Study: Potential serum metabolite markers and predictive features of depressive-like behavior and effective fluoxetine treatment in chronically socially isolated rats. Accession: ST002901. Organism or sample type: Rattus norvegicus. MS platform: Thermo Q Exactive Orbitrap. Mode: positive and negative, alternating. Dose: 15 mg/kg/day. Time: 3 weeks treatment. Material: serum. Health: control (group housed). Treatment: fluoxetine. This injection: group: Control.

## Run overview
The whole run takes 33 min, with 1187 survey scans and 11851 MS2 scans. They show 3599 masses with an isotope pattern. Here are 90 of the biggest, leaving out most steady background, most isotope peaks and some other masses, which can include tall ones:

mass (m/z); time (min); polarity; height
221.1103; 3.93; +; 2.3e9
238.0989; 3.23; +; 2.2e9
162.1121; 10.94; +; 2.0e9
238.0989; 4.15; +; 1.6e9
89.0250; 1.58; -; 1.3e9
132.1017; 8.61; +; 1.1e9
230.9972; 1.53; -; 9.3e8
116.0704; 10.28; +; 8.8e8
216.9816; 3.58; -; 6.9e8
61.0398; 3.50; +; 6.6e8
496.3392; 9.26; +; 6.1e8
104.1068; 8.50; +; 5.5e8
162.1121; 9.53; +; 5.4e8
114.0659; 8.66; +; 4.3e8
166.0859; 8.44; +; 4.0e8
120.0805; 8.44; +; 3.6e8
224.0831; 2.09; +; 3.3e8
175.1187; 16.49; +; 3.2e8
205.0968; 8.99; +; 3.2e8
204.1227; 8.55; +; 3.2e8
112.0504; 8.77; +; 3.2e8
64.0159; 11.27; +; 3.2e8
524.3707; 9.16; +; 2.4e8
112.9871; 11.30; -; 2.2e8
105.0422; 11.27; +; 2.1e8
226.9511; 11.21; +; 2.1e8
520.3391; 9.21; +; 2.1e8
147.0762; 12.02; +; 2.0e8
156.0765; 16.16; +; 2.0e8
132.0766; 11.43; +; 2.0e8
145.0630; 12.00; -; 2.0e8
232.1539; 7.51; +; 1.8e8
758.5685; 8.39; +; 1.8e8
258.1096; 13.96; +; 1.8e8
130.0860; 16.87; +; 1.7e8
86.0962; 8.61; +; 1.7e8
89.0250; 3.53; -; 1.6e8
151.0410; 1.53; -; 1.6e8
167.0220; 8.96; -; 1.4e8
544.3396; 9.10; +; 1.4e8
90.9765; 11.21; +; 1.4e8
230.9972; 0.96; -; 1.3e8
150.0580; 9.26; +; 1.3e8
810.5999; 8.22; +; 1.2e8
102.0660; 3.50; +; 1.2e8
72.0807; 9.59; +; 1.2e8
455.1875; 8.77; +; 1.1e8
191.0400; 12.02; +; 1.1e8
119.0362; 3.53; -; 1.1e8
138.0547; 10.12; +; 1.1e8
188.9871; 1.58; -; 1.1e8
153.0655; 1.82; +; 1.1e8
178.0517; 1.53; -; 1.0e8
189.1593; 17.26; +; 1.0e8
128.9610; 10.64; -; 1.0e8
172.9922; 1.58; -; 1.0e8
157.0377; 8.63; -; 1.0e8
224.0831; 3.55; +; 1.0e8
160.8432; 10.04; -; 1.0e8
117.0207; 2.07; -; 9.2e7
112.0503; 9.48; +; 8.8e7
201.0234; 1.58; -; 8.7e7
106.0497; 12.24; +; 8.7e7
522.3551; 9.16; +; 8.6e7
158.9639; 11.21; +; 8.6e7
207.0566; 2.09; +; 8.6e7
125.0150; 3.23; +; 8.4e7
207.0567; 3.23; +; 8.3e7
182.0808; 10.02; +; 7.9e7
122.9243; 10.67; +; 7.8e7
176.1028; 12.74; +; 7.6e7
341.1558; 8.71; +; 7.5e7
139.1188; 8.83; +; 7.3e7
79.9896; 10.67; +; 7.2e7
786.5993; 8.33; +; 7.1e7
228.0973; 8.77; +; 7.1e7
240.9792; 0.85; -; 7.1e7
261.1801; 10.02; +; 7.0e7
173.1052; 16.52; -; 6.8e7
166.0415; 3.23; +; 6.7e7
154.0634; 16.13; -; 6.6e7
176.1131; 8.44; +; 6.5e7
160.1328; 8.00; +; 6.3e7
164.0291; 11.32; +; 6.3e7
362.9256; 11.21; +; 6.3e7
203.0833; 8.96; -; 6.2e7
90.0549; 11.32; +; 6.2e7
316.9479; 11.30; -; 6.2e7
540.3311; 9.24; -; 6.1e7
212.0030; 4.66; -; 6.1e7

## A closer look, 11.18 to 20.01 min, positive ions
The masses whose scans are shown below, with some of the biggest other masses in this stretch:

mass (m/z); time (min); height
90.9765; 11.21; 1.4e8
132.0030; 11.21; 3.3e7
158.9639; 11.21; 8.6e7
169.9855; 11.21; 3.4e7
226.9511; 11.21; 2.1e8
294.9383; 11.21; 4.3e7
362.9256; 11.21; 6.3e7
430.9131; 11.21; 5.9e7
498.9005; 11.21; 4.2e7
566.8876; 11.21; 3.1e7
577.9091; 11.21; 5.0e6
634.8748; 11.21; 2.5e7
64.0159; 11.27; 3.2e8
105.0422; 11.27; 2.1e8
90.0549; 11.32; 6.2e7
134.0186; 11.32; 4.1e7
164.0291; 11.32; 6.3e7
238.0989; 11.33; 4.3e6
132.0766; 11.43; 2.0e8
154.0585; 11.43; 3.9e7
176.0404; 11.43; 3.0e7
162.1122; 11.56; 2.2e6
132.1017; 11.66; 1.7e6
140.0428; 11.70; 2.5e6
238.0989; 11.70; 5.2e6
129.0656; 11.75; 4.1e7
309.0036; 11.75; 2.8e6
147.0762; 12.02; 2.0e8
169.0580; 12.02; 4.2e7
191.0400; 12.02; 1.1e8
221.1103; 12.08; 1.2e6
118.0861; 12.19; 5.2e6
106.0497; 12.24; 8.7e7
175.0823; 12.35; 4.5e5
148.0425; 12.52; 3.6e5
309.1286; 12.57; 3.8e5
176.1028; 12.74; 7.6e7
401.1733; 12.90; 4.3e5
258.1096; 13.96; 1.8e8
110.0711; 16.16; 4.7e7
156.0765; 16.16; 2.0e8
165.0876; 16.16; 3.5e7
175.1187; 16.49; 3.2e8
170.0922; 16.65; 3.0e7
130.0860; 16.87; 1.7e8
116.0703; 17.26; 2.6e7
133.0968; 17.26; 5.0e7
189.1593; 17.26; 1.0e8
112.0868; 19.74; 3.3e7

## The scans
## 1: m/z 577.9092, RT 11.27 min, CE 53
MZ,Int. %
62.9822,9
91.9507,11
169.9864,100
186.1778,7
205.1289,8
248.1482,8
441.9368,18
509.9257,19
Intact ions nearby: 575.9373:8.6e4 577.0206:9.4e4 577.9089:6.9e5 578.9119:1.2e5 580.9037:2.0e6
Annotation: Reads as inorganic or metal-containing ion.

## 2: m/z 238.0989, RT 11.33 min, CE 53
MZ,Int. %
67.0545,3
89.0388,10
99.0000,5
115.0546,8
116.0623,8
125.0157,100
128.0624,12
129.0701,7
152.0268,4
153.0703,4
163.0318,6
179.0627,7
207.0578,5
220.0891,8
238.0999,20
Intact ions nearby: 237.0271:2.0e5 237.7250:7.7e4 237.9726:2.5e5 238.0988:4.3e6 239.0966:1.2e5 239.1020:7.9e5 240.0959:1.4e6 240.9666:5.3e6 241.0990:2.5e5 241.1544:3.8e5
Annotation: [M+H]+ of Ketamine (C13H16ClNO); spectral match. CNC1(c2ccccc2Cl)CCCCC1=O. Compound class: Benzenoids / Benzene and substituted derivatives.
Peak formulas, by exact mass: 67.0545 C5H7+; 89.0388 C7H5+; 99.0000 C5H4Cl+; 115.0546 C9H7+; 125.0157 C7H6Cl+ chlorobenzyl; 128.0624 C10H8+•; 129.0701 C10H9+; 152.0268 C8H7ClN+ loss of C5H10O; 163.0318 C10H8Cl+ loss of C3H9NO; 238.0999 precursor

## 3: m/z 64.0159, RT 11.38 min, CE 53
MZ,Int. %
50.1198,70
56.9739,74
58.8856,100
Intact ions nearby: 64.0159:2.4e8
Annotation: Tentative composition C2H3NNa+. Possibly formed in the source. Some main peaks are unassigned, so the spectrum may be mixed.

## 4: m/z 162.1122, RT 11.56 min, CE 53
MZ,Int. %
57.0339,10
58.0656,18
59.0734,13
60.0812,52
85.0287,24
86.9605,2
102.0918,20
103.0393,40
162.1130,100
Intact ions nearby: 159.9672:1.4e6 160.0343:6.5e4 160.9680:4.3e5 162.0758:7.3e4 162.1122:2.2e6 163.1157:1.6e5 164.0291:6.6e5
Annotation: Ion formula C7H16NO3+; adduct and structure open. Class: Organonitrogen compounds.
Peak formulas, by exact mass: 57.0339 C3H5O+; 58.0656 C3H8N+; 60.0812 C3H10N+; 85.0287 C4H5O2+; 102.0918 C5H12NO+ loss of C2H4O2; 103.0393 C4H7O3+ loss of C3H9N; 162.1130 precursor

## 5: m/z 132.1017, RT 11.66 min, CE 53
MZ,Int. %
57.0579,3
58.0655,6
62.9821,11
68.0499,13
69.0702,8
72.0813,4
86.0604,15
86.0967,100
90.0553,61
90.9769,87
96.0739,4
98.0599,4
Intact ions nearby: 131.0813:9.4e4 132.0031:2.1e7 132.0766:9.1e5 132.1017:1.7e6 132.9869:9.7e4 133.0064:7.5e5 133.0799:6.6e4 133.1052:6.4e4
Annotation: C6H14NO2+; most likely C6H13NO2 as [M+H]+. No structure assigned. Class: Carboxylic acids and derivatives.
Structure candidates for C6H13NO2 [M+H]+, most likely first: Isoleucine, CCC(C)C(N)C(=O)O, p=36%; Leucine, CC(C)CC(N)C(=O)O, p=5%; 2-(propan-2-ylamino)propanoic acid, CC(C)NC(C)C(=O)O, p=4%; 2-(propylamino)propanoic acid, CCCNC(C)C(=O)O, p=4%; other, p=51%
Peak formulas, by exact mass: 58.0655 C3H8N+ loss of C3H6O2; 68.0499 C4H6N+; 69.0702 C5H9+ loss of CH5NO2; 86.0604 C4H8NO+ loss of C2H6O; 86.0967 C5H12N+ loss of CH2O2; 90.0553 C3H8NO2+ loss of C3H6

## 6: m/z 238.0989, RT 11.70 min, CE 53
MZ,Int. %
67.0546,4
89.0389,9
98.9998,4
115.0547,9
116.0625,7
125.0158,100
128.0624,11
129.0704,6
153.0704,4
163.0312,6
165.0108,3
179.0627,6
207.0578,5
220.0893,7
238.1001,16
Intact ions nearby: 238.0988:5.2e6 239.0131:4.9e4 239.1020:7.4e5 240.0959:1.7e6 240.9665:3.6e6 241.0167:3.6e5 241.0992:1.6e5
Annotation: Neutral formula C13H16ClNO ([M+H]+); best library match Ketamine, SMILES CNC1(c2ccccc2Cl)CCCCC1=O. Belongs to Benzenoids / Benzene and substituted derivatives.
Peak formulas, by exact mass: 67.0546 C5H7+; 89.0389 C7H5+; 98.9998 C5H4Cl+; 115.0547 C9H7+; 125.0158 C7H6Cl+ chlorobenzyl; 128.0624 C10H8+•; 129.0704 C10H9+; 163.0312 C10H8Cl+ loss of C3H9NO; 165.0108 C9H6ClO+ loss of C4H11N; 238.1001 precursor

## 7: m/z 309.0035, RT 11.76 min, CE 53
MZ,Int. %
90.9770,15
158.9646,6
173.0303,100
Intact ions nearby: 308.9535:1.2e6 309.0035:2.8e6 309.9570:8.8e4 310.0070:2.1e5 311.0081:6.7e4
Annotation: Candidate ion formulas, none certain: C6H14O10PS+, score 0.09. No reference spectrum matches.

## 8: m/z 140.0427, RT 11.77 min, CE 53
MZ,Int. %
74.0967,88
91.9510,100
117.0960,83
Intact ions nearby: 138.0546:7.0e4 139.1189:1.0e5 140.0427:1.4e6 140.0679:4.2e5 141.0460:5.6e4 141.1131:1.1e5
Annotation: Ion formula C3H7N3NaO2+; adduct and structure open. Another ion of the same compound would help confirm this. Some main peaks are unassigned, so the spectrum may be mixed.

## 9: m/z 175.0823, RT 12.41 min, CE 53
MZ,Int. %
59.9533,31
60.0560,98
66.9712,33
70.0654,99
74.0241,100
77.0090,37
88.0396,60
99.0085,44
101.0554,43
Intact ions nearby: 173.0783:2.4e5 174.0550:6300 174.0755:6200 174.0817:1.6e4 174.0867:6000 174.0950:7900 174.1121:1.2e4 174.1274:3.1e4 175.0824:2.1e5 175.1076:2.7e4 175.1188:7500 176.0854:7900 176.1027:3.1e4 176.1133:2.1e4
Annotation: Tentative composition C5H11N4O3+.
Peak formulas, by exact mass: 70.0654 C4H8N+; 74.0241 C2H4NO2+; 88.0396 C3H6NO2+ loss of C2H5N3O

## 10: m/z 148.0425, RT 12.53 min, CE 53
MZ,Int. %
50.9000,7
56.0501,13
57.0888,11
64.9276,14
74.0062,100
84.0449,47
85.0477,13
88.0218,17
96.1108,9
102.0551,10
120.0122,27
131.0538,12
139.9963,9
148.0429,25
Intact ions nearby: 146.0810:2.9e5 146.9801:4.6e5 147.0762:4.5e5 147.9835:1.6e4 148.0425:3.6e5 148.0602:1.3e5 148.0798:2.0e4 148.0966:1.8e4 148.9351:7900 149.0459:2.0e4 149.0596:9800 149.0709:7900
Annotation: C5H10NO2S+; most likely C5H9NO2S as [M+H]+. No structure assigned.
Peak formulas, by exact mass: 56.0501 C3H6N+ loss of C2H4O2S; 74.0062 C2H4NS+ loss of C3H6O2; 84.0449 C4H6NO+ loss of CH4OS; 88.0218 C3H6NS+ loss of C2H4O2; 102.0551 C4H8NO2+ loss of CH2S; 120.0122 C3H6NO2S+ loss of C2H4; 148.0429 precursor

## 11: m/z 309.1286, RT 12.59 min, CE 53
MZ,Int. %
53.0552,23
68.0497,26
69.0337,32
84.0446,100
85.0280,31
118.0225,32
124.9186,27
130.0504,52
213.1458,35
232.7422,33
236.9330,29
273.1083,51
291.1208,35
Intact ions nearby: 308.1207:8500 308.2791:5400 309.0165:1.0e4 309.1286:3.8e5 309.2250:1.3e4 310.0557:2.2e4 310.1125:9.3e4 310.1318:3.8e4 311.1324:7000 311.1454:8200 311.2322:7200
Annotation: Tentative composition C11H21N2O8+.
Peak formulas, by exact mass: 68.0497 C4H6N+; 69.0337 C4H5O+; 84.0446 C4H6NO+; 85.0280 C4H5O2+; 130.0504 C5H8NO3+; 273.1083 C11H17N2O6+ loss of 2 H2O

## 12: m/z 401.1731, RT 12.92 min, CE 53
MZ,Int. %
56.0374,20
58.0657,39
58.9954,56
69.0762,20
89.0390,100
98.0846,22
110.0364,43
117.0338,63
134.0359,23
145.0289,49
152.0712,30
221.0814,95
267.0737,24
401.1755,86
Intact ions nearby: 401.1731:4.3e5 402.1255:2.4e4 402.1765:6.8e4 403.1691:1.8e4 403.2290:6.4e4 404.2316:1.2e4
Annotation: Candidate ion formulas, none certain: C18H29N2O6S+, score 0.71. The first would be C18H28N2O6S as [M+H]+. If C18H29N2O6S+: assigned product ions: 221.0814 C12H13O4+, 152.0712 C8H10NO2+, 145.0289 C9H5O2+, 117.0338 C8H5O+, 89.0390 C7H5+, 58.9954 C2H3S+, 58.0657 C3H8N+. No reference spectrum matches.

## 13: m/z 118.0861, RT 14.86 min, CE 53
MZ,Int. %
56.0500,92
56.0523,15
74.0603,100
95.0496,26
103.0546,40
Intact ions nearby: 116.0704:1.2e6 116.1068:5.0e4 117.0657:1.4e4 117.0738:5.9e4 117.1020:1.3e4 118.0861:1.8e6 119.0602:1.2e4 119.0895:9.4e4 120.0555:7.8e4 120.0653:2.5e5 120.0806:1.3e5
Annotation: Ion formula C5H12NO2+; adduct and structure open.
Peak formulas, by exact mass: 56.0500 C3H6N+ loss of C2H6O2; 74.0603 C3H8NO+ loss of C2H4O

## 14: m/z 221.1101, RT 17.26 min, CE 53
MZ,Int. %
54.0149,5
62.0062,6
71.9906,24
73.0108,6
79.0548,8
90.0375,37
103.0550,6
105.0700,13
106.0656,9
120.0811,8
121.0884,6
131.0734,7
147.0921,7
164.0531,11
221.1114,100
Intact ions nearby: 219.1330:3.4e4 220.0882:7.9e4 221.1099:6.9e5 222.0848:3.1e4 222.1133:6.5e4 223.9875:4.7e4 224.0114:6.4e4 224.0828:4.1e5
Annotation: Level 2: Xylazine | C12H16N2S | [M+H]+ | Cc1cccc(C)c1NC1=NCCCS1 Isomers are not excluded. (Benzenoids > Benzene and substituted derivatives).
Peak formulas, by exact mass: 62.0062 CH4NS+; 71.9906 C2H2NS+; 73.0108 C3H5S+; 90.0375 C3H8NS+; 103.0550 C8H7+; 105.0700 C8H9+ (*c1c(C)cccc1C); 106.0656 C7H8N+; 120.0811 C8H10N+ (*Nc1c(C)cccc1C); 121.0884 C8H11N+•; 131.0734 C9H9N+•; 147.0921 C9H11N2+ loss of C3H6S; 164.0531 C9H10NS+ loss of C3H7N; 221.1114 precursor

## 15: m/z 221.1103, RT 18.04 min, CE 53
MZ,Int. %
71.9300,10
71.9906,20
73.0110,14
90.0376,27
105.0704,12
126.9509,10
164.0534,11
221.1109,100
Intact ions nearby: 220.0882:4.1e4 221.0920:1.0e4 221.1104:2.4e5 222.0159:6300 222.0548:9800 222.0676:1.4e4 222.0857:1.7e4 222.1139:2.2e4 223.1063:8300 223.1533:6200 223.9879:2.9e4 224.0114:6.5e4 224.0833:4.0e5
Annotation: Xylazine, Cc1cccc(C)c1NC1=NCCCS1 or a close isomer (C12H16N2S, [M+H]+). Class: Benzene and substituted derivatives.
Structure candidates for C12H16N2S [M+H]+, most likely first: Xylazine, Cc1cccc(C)c1NC1=NCCCS1, p=43%; other, p=57%
Peak formulas, by exact mass: 71.9906 C2H2NS+; 73.0110 C3H5S+; 90.0376 C3H8NS+; 105.0704 C8H9+; 164.0534 C9H10NS+ loss of C3H7N; 221.1109 precursor

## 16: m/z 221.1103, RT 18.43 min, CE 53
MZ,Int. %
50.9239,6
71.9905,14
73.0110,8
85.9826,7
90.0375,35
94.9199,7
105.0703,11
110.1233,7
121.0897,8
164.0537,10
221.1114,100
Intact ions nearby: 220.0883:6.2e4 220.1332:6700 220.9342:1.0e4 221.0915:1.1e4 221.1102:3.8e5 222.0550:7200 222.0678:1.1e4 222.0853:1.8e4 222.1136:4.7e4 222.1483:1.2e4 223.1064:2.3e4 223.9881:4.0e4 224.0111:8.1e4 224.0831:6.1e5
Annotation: Likely Xylazine, Cc1cccc(C)c1NC1=NCCCS1 or a close isomer (C12H16N2S, [M+H]+). Class: Benzene and substituted derivatives.
Structure candidates for C12H16N2S [M+H]+, most likely first: Xylazine, Cc1cccc(C)c1NC1=NCCCS1, p=43%; other, p=57%
Peak formulas, by exact mass: 71.9905 C2H2NS+; 73.0110 C3H5S+; 90.0375 C3H8NS+; 105.0703 C8H9+; 121.0897 C8H11N+•; 164.0537 C9H10NS+ loss of C3H7N; 221.1114 precursor

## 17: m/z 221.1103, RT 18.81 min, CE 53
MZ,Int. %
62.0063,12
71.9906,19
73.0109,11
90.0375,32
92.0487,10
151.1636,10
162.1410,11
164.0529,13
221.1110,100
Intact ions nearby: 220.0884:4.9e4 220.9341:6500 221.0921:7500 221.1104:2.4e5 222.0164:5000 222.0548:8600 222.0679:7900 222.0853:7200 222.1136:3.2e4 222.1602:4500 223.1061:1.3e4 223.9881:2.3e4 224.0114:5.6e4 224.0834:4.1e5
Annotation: C12H17N2S+; most likely C12H16N2S as [M+H]+. No structure assigned. Class: Benzene and substituted derivatives.
Structure candidates for C12H16N2S [M+H]+, most likely first: Xylazine, Cc1cccc(C)c1NC1=NCCCS1, p=49%; other, p=51%
Peak formulas, by exact mass: 62.0063 CH4NS+; 71.9906 C2H2NS+; 73.0109 C3H5S+; 90.0375 C3H8NS+; 164.0529 C9H10NS+ loss of C3H7N; 221.1110 precursor

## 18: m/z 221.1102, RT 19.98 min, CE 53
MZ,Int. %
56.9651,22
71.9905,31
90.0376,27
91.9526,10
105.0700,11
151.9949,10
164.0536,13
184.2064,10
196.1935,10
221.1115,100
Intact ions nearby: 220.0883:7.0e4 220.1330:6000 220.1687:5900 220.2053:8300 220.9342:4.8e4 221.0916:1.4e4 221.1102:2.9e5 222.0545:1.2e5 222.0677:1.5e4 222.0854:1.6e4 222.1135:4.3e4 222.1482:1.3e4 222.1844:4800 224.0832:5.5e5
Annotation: Likely Xylazine, Cc1cccc(C)c1NC1=NCCCS1 (C12H16N2S, [M+H]+). Class: Benzene and substituted derivatives.
Structure candidates for C12H16N2S [M+H]+, most likely first: Xylazine, Cc1cccc(C)c1NC1=NCCCS1, p=87%; other, p=13%
Peak formulas, by exact mass: 71.9905 C2H2NS+; 90.0376 C3H8NS+; 105.0700 C8H9+ (*c1c(C)cccc1C); 164.0536 C9H10NS+ loss of C3H7N; 221.1115 precursor

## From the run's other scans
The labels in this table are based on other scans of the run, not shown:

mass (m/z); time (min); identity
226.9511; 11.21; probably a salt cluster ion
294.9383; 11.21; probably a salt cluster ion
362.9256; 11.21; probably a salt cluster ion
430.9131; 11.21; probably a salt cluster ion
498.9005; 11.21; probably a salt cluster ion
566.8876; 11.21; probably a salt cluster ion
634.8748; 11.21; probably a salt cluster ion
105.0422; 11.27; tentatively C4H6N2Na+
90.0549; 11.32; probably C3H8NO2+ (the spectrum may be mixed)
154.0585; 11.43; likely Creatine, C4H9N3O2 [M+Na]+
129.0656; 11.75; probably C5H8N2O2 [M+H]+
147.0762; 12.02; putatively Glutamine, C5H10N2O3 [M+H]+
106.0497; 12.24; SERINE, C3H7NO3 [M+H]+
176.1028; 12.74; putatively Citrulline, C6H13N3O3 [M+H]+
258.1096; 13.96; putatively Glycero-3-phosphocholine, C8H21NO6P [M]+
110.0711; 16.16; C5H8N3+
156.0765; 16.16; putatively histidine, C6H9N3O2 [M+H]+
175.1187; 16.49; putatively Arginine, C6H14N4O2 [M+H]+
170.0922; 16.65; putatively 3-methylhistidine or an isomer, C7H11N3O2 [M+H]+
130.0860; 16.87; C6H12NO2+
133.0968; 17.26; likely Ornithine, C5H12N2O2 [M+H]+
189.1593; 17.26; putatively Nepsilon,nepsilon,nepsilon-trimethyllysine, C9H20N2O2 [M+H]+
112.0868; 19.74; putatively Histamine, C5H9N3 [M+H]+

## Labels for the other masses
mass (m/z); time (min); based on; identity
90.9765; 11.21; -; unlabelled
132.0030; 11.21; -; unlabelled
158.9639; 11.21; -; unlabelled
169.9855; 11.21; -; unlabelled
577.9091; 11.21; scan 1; probably an inorganic or metal-containing ion
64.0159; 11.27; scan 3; tentatively C2H3NNa+ (the spectrum may be mixed)
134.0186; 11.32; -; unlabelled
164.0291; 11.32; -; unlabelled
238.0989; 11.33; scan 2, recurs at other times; putatively Ketamine, C13H16ClNO [M+H]+ (perhaps background, or a peak's tail)
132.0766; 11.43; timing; probably [M+H]+ of the molecule that gives 154.0585 (likely Creatine)
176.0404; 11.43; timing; probably [M+2Na-H]+ of the molecule that gives 154.0585 (likely Creatine)
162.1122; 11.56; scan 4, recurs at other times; C7H16NO3+ (perhaps background, or a peak's tail)
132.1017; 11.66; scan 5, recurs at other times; probably C6H13NO2 [M+H]+ (perhaps background, or a peak's tail)
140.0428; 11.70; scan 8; probably C3H7N3NaO2+ (the spectrum may be mixed)
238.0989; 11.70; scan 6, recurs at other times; putatively Ketamine, C13H16ClNO [M+H]+ (perhaps background, or a peak's tail)
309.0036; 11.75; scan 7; unlabelled
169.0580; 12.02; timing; probably [M+Na]+ of the molecule that gives 147.0762 (putatively Glutamine)
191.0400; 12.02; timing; probably [M+2Na-H]+ of the molecule that gives 147.0762 (putatively Glutamine)
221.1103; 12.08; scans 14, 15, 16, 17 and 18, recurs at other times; putatively Xylazine, C12H16N2S [M+H]+ (perhaps background, or a peak's tail)
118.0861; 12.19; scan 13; C5H12NO2+
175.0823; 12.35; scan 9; tentatively C5H11N4O3+
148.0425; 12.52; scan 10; probably C5H9NO2S [M+H]+
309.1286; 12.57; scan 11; tentatively C11H21N2O8+
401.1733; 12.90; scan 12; unlabelled
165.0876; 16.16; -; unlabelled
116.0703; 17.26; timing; probably [M+H-NH3]+ of the molecule that gives 133.0968 (likely Ornithine)

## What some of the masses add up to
- At 11.43 min, 3 masses probably come from one molecule, likely Creatine (C4H9N3O2): 154.0585 [M+Na]+, 132.0766 [M+H]+ and 176.0404 [M+2Na-H]+.
- At 12.02 min, 3 masses probably come from one molecule, putatively Glutamine (C5H10N2O3): 147.0762 [M+H]+, 169.0580 [M+Na]+ and 191.0400 [M+2Na-H]+.
- At 17.26 min, 2 masses probably come from one molecule, likely Ornithine (C5H12N2O2): 133.0968 [M+H]+ and 116.0703 [M+H-NH3]+.